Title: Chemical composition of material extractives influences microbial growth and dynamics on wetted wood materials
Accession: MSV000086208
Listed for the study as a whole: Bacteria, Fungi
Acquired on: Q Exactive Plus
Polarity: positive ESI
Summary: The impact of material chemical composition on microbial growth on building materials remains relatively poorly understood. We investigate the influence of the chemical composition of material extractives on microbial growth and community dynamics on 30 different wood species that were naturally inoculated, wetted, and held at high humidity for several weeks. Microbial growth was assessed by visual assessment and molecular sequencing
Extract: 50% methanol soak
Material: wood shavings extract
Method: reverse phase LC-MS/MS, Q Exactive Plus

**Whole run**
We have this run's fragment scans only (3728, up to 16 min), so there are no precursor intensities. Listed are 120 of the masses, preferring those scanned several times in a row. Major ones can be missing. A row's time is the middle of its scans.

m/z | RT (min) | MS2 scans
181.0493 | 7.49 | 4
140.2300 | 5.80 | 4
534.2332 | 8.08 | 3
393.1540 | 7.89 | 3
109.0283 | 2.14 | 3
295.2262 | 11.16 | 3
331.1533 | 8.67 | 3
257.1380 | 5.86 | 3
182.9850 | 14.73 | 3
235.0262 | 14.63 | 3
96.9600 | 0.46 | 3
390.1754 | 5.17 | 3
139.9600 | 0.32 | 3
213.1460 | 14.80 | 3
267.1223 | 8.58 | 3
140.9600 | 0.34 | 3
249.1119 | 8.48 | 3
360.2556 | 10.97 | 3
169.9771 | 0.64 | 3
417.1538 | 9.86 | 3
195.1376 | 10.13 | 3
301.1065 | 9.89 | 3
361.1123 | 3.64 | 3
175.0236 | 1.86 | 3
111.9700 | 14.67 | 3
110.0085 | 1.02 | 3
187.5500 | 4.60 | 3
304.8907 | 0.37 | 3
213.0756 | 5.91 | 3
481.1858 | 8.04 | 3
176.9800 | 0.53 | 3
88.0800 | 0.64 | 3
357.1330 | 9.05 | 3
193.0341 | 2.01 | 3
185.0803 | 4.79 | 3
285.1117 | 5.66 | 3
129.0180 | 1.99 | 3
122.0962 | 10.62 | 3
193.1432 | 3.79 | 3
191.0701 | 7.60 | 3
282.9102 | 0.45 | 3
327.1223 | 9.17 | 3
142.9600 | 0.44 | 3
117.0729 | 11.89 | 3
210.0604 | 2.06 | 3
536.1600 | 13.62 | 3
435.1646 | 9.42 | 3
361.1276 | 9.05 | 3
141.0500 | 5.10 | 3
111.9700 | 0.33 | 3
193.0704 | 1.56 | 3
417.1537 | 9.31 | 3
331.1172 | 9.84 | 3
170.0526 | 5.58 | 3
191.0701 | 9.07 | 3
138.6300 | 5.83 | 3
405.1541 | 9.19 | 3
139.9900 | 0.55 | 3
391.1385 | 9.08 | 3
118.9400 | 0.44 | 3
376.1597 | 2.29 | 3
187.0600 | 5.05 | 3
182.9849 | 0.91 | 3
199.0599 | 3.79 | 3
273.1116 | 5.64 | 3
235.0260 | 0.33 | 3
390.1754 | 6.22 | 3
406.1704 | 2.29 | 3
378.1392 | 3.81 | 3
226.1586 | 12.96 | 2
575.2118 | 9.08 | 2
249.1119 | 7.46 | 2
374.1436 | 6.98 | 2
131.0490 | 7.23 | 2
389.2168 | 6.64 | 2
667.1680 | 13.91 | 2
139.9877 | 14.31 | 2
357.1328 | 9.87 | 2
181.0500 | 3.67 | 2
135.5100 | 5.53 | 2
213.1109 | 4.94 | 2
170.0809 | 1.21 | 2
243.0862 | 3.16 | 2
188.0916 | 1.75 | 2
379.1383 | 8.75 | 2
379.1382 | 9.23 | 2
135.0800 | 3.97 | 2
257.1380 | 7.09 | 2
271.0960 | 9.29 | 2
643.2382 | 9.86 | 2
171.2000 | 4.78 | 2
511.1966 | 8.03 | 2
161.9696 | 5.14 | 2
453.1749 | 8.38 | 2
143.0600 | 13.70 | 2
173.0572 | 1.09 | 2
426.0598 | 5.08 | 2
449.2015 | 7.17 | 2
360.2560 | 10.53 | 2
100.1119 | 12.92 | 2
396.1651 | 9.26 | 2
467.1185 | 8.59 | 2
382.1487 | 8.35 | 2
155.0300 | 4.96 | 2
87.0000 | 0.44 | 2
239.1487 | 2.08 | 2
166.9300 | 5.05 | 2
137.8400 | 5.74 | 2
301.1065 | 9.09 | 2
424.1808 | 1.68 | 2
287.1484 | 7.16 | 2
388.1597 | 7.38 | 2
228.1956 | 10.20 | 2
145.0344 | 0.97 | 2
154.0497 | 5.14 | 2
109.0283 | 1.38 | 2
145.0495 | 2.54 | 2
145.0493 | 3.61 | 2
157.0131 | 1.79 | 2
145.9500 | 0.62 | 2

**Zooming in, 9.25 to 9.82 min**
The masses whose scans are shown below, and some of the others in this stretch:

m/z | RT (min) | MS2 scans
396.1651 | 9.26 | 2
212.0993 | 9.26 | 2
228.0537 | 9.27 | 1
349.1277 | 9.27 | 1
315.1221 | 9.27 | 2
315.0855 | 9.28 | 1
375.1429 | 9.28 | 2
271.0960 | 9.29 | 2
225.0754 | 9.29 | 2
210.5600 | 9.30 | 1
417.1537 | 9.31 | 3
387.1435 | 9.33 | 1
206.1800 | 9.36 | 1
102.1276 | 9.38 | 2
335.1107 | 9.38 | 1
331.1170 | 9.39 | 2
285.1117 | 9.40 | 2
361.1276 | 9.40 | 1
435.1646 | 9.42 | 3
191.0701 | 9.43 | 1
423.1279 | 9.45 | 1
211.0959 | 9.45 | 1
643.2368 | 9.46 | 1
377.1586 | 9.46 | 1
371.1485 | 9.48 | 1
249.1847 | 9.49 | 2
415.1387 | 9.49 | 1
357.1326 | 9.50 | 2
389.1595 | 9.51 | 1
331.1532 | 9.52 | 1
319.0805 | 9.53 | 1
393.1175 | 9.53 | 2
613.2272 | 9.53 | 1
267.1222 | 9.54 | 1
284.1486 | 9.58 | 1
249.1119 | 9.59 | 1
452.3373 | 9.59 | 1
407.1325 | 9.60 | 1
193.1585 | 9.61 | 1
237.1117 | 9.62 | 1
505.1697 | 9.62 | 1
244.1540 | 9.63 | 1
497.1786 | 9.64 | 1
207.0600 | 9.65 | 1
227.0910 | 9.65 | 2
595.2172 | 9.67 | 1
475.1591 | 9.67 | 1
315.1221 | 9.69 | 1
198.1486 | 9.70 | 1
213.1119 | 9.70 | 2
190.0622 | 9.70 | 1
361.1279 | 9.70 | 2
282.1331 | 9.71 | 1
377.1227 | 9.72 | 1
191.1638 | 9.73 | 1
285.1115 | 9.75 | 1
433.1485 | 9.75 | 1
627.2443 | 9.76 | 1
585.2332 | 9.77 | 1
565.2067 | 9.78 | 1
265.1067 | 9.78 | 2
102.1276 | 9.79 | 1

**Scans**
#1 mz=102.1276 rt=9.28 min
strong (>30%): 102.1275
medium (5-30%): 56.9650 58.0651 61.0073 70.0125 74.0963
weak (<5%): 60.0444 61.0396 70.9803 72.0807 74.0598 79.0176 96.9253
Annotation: Ion formula C6H16N+; adduct and structure open.

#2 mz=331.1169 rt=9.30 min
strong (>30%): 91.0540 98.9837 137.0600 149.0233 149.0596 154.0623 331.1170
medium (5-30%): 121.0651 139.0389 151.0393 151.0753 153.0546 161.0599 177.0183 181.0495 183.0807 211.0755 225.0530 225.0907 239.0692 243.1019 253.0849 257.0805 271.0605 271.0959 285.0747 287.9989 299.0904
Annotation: Likely formula C18H18O6 ([M+H]+, ion C18H19O6+). Confidence 0.78.
Peaks: 91.0540: C7H7+; 121.0651: C8H9O+; 137.0600: C8H9O2+; 139.0389: C7H7O3+; 149.0233: C8H5O3+; 149.0596: C9H9O2+; 151.0393: C8H7O3+; 151.0753: C9H11O2+; 153.0546: C8H9O3+; 154.0623: C8H10O3+•; 161.0599: C10H9O2+; 177.0183: C9H5O4+; 181.0495: C9H9O4+; 183.0807: C13H11O+; 211.0755: C14H11O2+; 225.0907: C15H13O2+; 239.0692: C15H11O3+ (C3H8O3 lost); 243.1019: C15H15O3+ (C3H4O3 lost); 253.0849: C16H13O3+ (C2H6O3 lost); 257.0805: C15H13O4+ (C3H6O2 lost); 271.0605: C15H11O5+ (C3H8O lost); 271.0959: C16H15O4+ (C2H4O2 lost); 285.0747: C16H13O5+ (C2H6O lost); 299.0904: C17H15O5+ (CH4O lost); 331.1170: C18H19O6+ (precursor)

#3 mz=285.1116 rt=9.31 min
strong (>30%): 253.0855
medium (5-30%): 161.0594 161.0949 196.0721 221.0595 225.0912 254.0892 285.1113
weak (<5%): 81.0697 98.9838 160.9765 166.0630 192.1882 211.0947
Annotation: Ion formula C17H17O4+; adduct and structure open. Confidence 1.00.
Peaks: 161.0594: C10H9O2+; 161.0949: C11H13O+; 221.0595: C15H9O2+; 225.0912: C15H13O2+ (C2H4O2 lost); 253.0855: C16H13O3+ (CH4O lost); 285.1113: C17H17O4+ (precursor)

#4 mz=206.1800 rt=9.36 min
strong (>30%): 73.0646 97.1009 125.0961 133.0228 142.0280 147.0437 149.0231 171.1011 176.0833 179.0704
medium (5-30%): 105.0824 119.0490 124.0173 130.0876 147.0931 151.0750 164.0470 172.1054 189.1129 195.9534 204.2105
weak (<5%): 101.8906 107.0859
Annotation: No annotation.

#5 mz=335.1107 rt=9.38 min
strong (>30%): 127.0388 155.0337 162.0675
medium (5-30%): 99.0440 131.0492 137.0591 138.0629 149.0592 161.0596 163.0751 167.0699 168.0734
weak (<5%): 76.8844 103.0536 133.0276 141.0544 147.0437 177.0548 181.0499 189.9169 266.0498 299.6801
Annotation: Low-mass fragments fit 99.0440 C5H7O2+. Ranked ion formulas (unconfirmed): C17H19O7+ 0.24.

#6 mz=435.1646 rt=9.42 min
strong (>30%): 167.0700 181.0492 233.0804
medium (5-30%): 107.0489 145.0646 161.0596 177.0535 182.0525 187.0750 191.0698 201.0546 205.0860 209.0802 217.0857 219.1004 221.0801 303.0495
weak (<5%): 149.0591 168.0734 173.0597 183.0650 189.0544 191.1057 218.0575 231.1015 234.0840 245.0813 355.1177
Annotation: Tentatively Ciwujiatone, COc1cc(C(=O)C2COC(c3cc(OC)c(O)c(OC)c3)C2CO)cc(OC)c1O or a related isomer (C22H26O9, [M+H]+). Confidence 0.52. Likely class: Furanoid lignans.
Chance of each structure for C22H26O9 [M+H]+: 45% Ciwujiatone, COc1cc(C(=O)C2COC(c3cc(OC)c(O)c(OC)c3)C2CO)cc(OC)c1O; 3% COc1cc(C2OCC3C2COC3(O)c2cc(OC)c(O)c(OC)c2)cc(OC)c1O (in silico); 52% not listed
Peaks: 107.0489: C7H7O+; 145.0646: C10H9O+; 149.0591: C9H9O2+; 161.0596: C10H9O2+; 167.0700: C9H11O3+; 173.0597: C11H9O2+; 177.0535: C10H9O3+; 181.0492: C9H9O4+; 183.0650: C9H11O4+; 187.0750: C12H11O2+; 189.0544: C11H9O3+; 191.0698: C11H11O3+; 191.1057: C12H15O2+; 201.0546: C12H9O3+; 205.0860: C12H13O3+; 209.0802: C11H13O4+; 217.0857: C13H13O3+; 219.1004: C13H15O3+; 221.0801: C12H13O4+; 231.1015: C14H15O3+; 233.0804: C13H13O4+; 303.0495: C15H11O7+; 355.1177: C20H19O6+

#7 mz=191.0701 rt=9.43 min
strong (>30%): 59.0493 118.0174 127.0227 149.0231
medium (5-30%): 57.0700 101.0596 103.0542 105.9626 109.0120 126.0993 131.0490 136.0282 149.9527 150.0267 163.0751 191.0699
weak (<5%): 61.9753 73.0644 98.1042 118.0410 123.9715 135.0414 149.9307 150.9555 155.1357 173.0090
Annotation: Likely formula C11H10O3 ([M+H]+, ion C11H11O3+). A better scan would help confirm this. Confidence 0.79.
Peaks: 59.0493: C3H7O+; 103.0542: C8H7+ (C3H4O3 lost); 131.0490: C9H7O+ (C2H4O2 lost); 149.0231: C8H5O3+ (C3H6 lost); 163.0751: C10H11O2+ (CO lost); 191.0699: C11H11O3+ (precursor)

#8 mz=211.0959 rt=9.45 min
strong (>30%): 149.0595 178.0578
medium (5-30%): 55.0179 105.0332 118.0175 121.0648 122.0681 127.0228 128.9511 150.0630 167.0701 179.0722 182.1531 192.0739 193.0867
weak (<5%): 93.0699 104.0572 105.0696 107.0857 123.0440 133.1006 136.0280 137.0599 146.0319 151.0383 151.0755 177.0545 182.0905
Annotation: Likely formula C11H14O4 ([M+H]+, ion C11H15O4+). Confidence 0.80.
Peaks: 55.0179: C3H3O+; 93.0699: C7H9+; 105.0332: C7H5O+; 105.0696: C8H9+; 107.0857: C8H11+; 121.0648: C8H9O+ (C3H6O3 lost); 149.0595: C9H9O2+ (C2H6O2 lost); 167.0701: C9H11O3+ (C2H4O lost); 193.0867: C11H13O3+ (H2O lost)

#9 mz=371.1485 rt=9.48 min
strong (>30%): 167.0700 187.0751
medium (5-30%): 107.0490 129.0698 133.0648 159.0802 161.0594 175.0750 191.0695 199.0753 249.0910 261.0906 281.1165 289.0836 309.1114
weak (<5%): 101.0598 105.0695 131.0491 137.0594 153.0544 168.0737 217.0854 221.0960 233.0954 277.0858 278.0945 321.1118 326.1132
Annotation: Ion formula probably C21H23O6+. Confidence 0.88.
Chance of each structure for C21H24O7 [M+H-H2O]+: 20% Simulanol, COc1cc(C2Oc3c(OC)cc(C=CCO)cc3C2CO)cc(OC)c1O; 80% not listed
Peaks: 107.0490: C7H7O+; 129.0698: C10H9+; 131.0491: C9H7O+; 133.0648: C9H9O+; 159.0802: C11H11O+; 161.0594: C10H9O2+; 167.0700: C9H11O3+; 175.0750: C11H11O2+; 187.0751: C12H11O2+; 191.0695: C11H11O3+; 199.0753: C13H11O2+; 221.0960: C16H13O+; 233.0954: C17H13O+; 249.0910: C17H13O2+; 261.0906: C18H13O2+; 277.0858: C18H13O3+; 281.1165: C18H17O3+ (C3H6O3 lost); 309.1114: C19H17O4+ (C2H6O2 lost); 321.1118: C20H17O4+

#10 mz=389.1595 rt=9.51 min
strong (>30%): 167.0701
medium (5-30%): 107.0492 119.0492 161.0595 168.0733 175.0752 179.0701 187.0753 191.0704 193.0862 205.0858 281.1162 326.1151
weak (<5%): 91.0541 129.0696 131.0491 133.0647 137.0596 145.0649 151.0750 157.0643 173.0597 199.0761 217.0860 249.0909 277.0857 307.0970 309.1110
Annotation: Likely formula C21H24O7 ([M+H]+, ion C21H25O7+). Confidence 0.82.
Chance of each structure for C21H24O7 [M+H]+: 18% Simulanol, COc1cc(C2Oc3c(OC)cc(C=CCO)cc3C2CO)cc(OC)c1O; 5% Medioresil, COc1cc(C2OCC3C(c4cc(OC)c(O)c(OC)c4)OCC23)ccc1O; 77% not listed
Peaks: 91.0541: C7H7+; 107.0492: C7H7O+; 119.0492: C8H7O+; 131.0491: C9H7O+; 151.0750: C9H11O2+; 161.0595: C10H9O2+; 167.0701: C9H11O3+; 175.0752: C11H11O2+; 179.0701: C10H11O3+; 187.0753: C12H11O2+; 191.0704: C11H11O3+; 193.0862: C11H13O3+; 205.0858: C12H13O3+; 281.1162: C18H17O3+

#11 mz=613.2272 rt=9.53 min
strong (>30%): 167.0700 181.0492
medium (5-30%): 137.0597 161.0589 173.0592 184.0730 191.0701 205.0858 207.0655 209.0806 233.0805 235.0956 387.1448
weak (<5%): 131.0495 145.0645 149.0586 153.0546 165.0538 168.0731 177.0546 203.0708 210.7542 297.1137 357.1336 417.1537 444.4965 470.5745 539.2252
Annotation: Likely formula C32H36O12 ([M+H]+, ion C32H37O12+). Confidence 0.77. Likely class: Furanoid lignans.
Peaks: 137.0597: C8H9O2+; 145.0645: C10H9O+; 161.0589: C10H9O2+; 167.0700: C9H11O3+; 173.0592: C11H9O2+; 177.0546: C10H9O3+; 181.0492: C9H9O4+; 191.0701: C11H11O3+; 205.0858: C12H13O3+; 207.0655: C11H11O4+; 209.0806: C11H13O4+; 233.0805: C13H13O4+; 235.0956: C13H15O4+; 357.1336: C20H21O6+; 387.1448: C21H23O7+; 417.1537: C22H25O8+

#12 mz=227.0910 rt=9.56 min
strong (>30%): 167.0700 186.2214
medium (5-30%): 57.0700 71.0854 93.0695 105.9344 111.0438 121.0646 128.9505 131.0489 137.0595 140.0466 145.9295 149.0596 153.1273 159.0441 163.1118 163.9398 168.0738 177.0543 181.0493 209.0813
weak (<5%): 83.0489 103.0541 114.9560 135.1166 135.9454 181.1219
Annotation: Likely formula C11H14O5 ([M+H]+, ion C11H15O5+). Much of the strong signal is not assigned to this ion.

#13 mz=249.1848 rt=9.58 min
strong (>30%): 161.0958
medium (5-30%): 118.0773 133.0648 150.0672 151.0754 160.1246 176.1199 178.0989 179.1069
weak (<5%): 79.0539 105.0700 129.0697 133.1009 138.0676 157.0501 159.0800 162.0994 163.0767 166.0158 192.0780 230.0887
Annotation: Likely formula C16H24O2 ([M+H]+, ion C16H25O2+). Confidence 0.75.
Peaks: 118.0773: C9H10+•; 133.0648: C9H9O+; 150.0672: C9H10O2+•; 151.0754: C9H11O2+ (C7H14 lost); 161.0958: C11H13O+ (C5H12O lost); 179.1069: C11H15O2+ (C5H10 lost)

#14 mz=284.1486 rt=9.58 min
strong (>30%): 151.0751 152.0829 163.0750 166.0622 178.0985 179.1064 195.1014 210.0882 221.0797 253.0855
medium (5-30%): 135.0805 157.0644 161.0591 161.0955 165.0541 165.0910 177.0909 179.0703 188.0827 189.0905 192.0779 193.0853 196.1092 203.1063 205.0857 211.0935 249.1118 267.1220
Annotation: Likely formula C14H18O5 ([M+NH4]+, ion C14H22NO5+). Confidence 0.81.
Peaks: 135.0805: C9H11O+; 151.0751: C9H11O2+; 152.0829: C9H12O2+•; 157.0644: C11H9O+; 161.0955: C11H13O+; 163.0750: C10H11O2+; 165.0541: C9H9O3+; 165.0910: C10H13O2+; 166.0622: C9H10O3+•; 177.0909: C11H13O2+; 178.0985: C11H14O2+•; 179.0703: C10H11O3+; 179.1064: C11H15O2+; 189.0905: C12H13O2+; 192.0779: C11H12O3+•; 193.0853: C11H13O3+ (C3H9NO2 lost); 195.1014: C11H15O3+ (C3H7NO2 lost); 203.1063: C13H15O2+; 205.0857: C12H13O3+; 210.0882: C11H14O4+•; 221.0797: C12H13O4+; 249.1118: C14H17O4+ (H2O + NH3 lost); 267.1220: C14H19O5+ (NH3 lost)

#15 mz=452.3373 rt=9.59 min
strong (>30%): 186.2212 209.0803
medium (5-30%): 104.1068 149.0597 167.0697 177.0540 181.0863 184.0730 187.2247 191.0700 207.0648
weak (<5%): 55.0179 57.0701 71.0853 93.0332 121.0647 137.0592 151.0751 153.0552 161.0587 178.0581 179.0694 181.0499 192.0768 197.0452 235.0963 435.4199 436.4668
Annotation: Ion formula probably C26H46NO5+. Confidence 0.60.
Peaks: 104.1068: C5H14NO+; 149.0597: C9H9O2+; 167.0697: C9H11O3+; 177.0540: C10H9O3+; 181.0863: C10H13O3+; 186.2212: C12H28N+; 191.0700: C11H11O3+; 207.0648: C11H11O4+; 209.0803: C11H13O4+

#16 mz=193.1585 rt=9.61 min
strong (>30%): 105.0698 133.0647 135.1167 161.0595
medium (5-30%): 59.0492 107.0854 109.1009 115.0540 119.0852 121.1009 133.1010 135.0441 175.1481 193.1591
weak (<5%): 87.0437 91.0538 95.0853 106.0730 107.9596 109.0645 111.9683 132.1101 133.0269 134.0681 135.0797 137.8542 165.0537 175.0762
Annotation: Ion formula C13H21O+; adduct and structure open.

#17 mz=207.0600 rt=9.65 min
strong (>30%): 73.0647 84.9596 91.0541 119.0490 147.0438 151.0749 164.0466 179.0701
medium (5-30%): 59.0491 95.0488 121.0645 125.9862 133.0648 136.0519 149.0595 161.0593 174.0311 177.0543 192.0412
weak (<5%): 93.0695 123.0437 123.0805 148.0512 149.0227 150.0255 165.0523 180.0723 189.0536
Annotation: Reads as calcium adduct ion (CaC6H17NO2S+). Confidence 0.62.

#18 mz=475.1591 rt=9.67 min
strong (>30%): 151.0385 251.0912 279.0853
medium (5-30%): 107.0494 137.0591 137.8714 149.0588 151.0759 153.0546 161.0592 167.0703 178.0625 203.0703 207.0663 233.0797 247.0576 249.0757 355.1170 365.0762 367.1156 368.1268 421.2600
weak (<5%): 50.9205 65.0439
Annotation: Ion formula probably C24H27O10+. Confidence 0.82.
Peaks: 107.0494: C7H7O+; 137.0591: C8H9O2+; 149.0588: C9H9O2+; 151.0385: C8H7O3+; 151.0759: C9H11O2+; 153.0546: C8H9O3+; 161.0592: C10H9O2+; 167.0703: C9H11O3+; 178.0625: C10H10O3+•; 203.0703: C12H11O3+; 233.0797: C13H13O4+; 249.0757: C13H13O5+; 251.0912: C13H15O5+; 279.0853: C14H15O6+; 355.1170: C20H19O6+; 367.1156: C21H19O6+

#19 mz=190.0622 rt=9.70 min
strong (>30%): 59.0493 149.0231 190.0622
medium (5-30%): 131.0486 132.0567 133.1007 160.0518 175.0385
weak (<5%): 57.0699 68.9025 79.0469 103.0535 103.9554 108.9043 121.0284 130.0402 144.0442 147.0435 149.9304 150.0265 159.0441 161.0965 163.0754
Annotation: Precursor loses CH2O to 160.0518. Low-mass fragments fit 59.0493 C3H7O+. Ranked ion formulas (unconfirmed): C7H13NO3P+ 0.48.

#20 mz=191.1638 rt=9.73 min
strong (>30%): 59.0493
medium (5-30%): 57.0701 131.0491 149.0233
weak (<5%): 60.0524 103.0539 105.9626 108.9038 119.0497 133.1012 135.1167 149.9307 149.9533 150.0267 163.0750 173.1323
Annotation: Likely formula C10H22O3 ([M+H]+, ion C10H23O3+). Confidence 0.89. Likely class: Organooxygen compounds.
Chance of each structure for C10H22O3 [M+H]+: 20% 1-(1-butoxypropan-2-yloxy)propan-2-ol, CCCCOCC(C)OCC(C)O; 4% 2-(2-butoxypropoxy)propan-1-ol, CCCCOC(C)COC(C)CO; 76% not listed
Peaks: 57.0701: C4H9+; 59.0493: C3H7O+

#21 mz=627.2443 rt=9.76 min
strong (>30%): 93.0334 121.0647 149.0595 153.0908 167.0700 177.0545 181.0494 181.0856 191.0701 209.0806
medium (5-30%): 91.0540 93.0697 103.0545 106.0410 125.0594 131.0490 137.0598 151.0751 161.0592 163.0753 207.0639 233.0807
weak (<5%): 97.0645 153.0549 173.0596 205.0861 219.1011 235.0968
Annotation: Ion formula probably C33H39O12+. Confidence 0.59.
Peaks: 91.0540: C7H7+; 93.0334: C6H5O+; 93.0697: C7H9+; 103.0545: C8H7+; 106.0410: C7H6O+•; 121.0647: C8H9O+; 125.0594: C7H9O2+; 131.0490: C9H7O+; 137.0598: C8H9O2+; 149.0595: C9H9O2+; 151.0751: C9H11O2+; 153.0908: C9H13O2+; 161.0592: C10H9O2+; 163.0753: C10H11O2+; 167.0700: C9H11O3+; 177.0545: C10H9O3+; 181.0494: C9H9O4+; 181.0856: C10H13O3+; 191.0701: C11H11O3+; 205.0861: C12H13O3+; 207.0639: C11H11O4+; 209.0806: C11H13O4+; 233.0807: C13H13O4+

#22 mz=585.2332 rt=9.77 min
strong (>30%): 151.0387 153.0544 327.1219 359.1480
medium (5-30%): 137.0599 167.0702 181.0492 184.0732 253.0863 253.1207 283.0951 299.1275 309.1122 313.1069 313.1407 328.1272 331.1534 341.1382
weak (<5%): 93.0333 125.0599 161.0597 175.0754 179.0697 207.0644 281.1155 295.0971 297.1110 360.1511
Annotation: Likely formula C31H36O11 ([M+H]+, ion C31H37O11+). Confidence 0.85.
Chance of each structure for C31H36O11 [M+H]+: 17% COc1cc(C(=O)C(CO)Oc2c(OC)cc(C3Oc4c(OC)cc(CCCO)cc4C3CO)cc2OC)ccc1O (in silico); 3% COC1=CC2(C=C(OC)C1=O)C(CO)C(c1ccc(O)c(OC)c1)OC2C(CO)Oc1ccc(C=CCO)cc1OC; 80% not listed
Peaks: 137.0599: C8H9O2+; 151.0387: C8H7O3+; 153.0544: C8H9O3+; 161.0597: C10H9O2+; 167.0702: C9H11O3+; 175.0754: C11H11O2+; 181.0492: C9H9O4+; 207.0644: C11H11O4+; 253.0863: C16H13O3+; 253.1207: C17H17O2+; 283.0951: C17H15O4+; 299.1275: C18H19O4+; 309.1122: C19H17O4+; 313.1069: C18H17O5+; 327.1219: C19H19O5+; 331.1534: C19H23O5+; 341.1382: C20H21O5+; 359.1480: C20H23O6+

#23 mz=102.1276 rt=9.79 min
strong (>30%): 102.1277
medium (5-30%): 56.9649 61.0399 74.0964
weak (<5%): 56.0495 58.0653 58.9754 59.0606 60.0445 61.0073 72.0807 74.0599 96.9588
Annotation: Tentatively Triethylamine, CCN(CC)CC (C6H15N, [M+H]+).

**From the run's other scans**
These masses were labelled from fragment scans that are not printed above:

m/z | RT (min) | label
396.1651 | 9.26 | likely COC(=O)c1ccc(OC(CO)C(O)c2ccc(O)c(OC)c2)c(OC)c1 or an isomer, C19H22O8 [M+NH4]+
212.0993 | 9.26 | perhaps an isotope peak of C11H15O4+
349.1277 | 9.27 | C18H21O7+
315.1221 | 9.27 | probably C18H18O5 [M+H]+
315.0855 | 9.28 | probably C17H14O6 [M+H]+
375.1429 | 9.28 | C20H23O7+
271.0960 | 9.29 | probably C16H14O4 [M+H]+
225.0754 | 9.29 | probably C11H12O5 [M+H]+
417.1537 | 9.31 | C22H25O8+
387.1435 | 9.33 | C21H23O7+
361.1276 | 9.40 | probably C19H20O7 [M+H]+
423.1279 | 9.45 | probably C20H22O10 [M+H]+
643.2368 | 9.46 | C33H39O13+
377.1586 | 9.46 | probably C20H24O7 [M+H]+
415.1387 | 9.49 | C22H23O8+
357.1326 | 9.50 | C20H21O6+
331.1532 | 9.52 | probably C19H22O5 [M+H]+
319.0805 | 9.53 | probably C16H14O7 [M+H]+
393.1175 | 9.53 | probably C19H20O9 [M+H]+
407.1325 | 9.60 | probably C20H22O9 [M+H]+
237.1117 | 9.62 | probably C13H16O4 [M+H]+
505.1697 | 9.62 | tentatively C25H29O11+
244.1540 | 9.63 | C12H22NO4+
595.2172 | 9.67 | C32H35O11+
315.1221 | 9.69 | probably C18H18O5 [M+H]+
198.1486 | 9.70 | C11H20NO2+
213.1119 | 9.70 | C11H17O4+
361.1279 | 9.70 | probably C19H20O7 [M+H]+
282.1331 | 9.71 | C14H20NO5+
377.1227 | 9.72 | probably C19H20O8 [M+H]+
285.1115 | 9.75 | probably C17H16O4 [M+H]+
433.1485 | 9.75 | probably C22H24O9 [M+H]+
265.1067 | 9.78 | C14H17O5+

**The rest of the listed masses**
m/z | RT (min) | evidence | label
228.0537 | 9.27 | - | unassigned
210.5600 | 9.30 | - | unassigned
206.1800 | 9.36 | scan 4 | unassigned
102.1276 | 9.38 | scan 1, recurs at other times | probably C6H16N+ (perhaps background, or a peak's tail)
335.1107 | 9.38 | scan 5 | unassigned
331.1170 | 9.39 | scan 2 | probably C18H18O6 [M+H]+
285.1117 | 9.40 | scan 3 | C17H17O4+
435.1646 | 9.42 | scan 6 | tentatively Ciwujiatone or an isomer, C22H26O9 [M+H]+
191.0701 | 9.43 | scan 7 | probably C11H10O3 [M+H]+
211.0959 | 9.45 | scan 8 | probably C11H14O4 [M+H]+
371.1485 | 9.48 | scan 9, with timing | probably [M+H-H2O]+ of the molecule that gives 389.1595 (C21H24O7)
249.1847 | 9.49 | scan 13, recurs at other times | probably C16H24O2 [M+H]+ (perhaps background, or a peak's tail)
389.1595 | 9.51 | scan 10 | probably C21H24O7 [M+H]+
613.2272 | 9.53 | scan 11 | probably C32H36O12 [M+H]+
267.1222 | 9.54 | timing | probably [M+H]+ of the molecule that gives 284.1486 (C14H18O5)
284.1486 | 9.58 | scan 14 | probably C14H18O5 [M+NH4]+
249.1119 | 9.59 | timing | probably [M+H-H2O]+ of the molecule that gives 284.1486 (C14H18O5)
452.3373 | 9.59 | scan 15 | tentatively C26H46NO5+
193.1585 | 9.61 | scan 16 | probably C13H21O+
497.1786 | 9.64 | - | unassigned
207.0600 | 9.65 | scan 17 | probably a calcium adduct ion
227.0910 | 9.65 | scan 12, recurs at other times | probably C11H14O5 [M+H]+ (the spectrum may be mixed) (perhaps background, or a peak's tail)
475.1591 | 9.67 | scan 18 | tentatively C24H27O10+
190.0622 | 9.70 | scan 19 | unassigned
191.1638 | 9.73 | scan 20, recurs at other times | probably C10H22O3 [M+H]+ (perhaps background, or a peak's tail)
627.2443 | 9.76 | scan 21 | tentatively C33H39O12+
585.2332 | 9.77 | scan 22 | probably C31H36O11 [M+H]+
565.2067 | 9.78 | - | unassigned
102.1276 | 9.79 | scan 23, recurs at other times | tentatively Triethylamine, C6H15N [M+H]+, usually a lab contaminant (perhaps background, or a peak's tail)

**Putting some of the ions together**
- At 9.51 min, 2 masses probably come from one molecule, C21H24O7: 389.1595 [M+H]+ and 371.1485 [M+H-H2O]+.
- At 9.58 min, 3 masses probably come from one molecule, C14H18O5: 284.1486 [M+NH4]+, 267.1222 [M+H]+ and 249.1119 [M+H-H2O]+.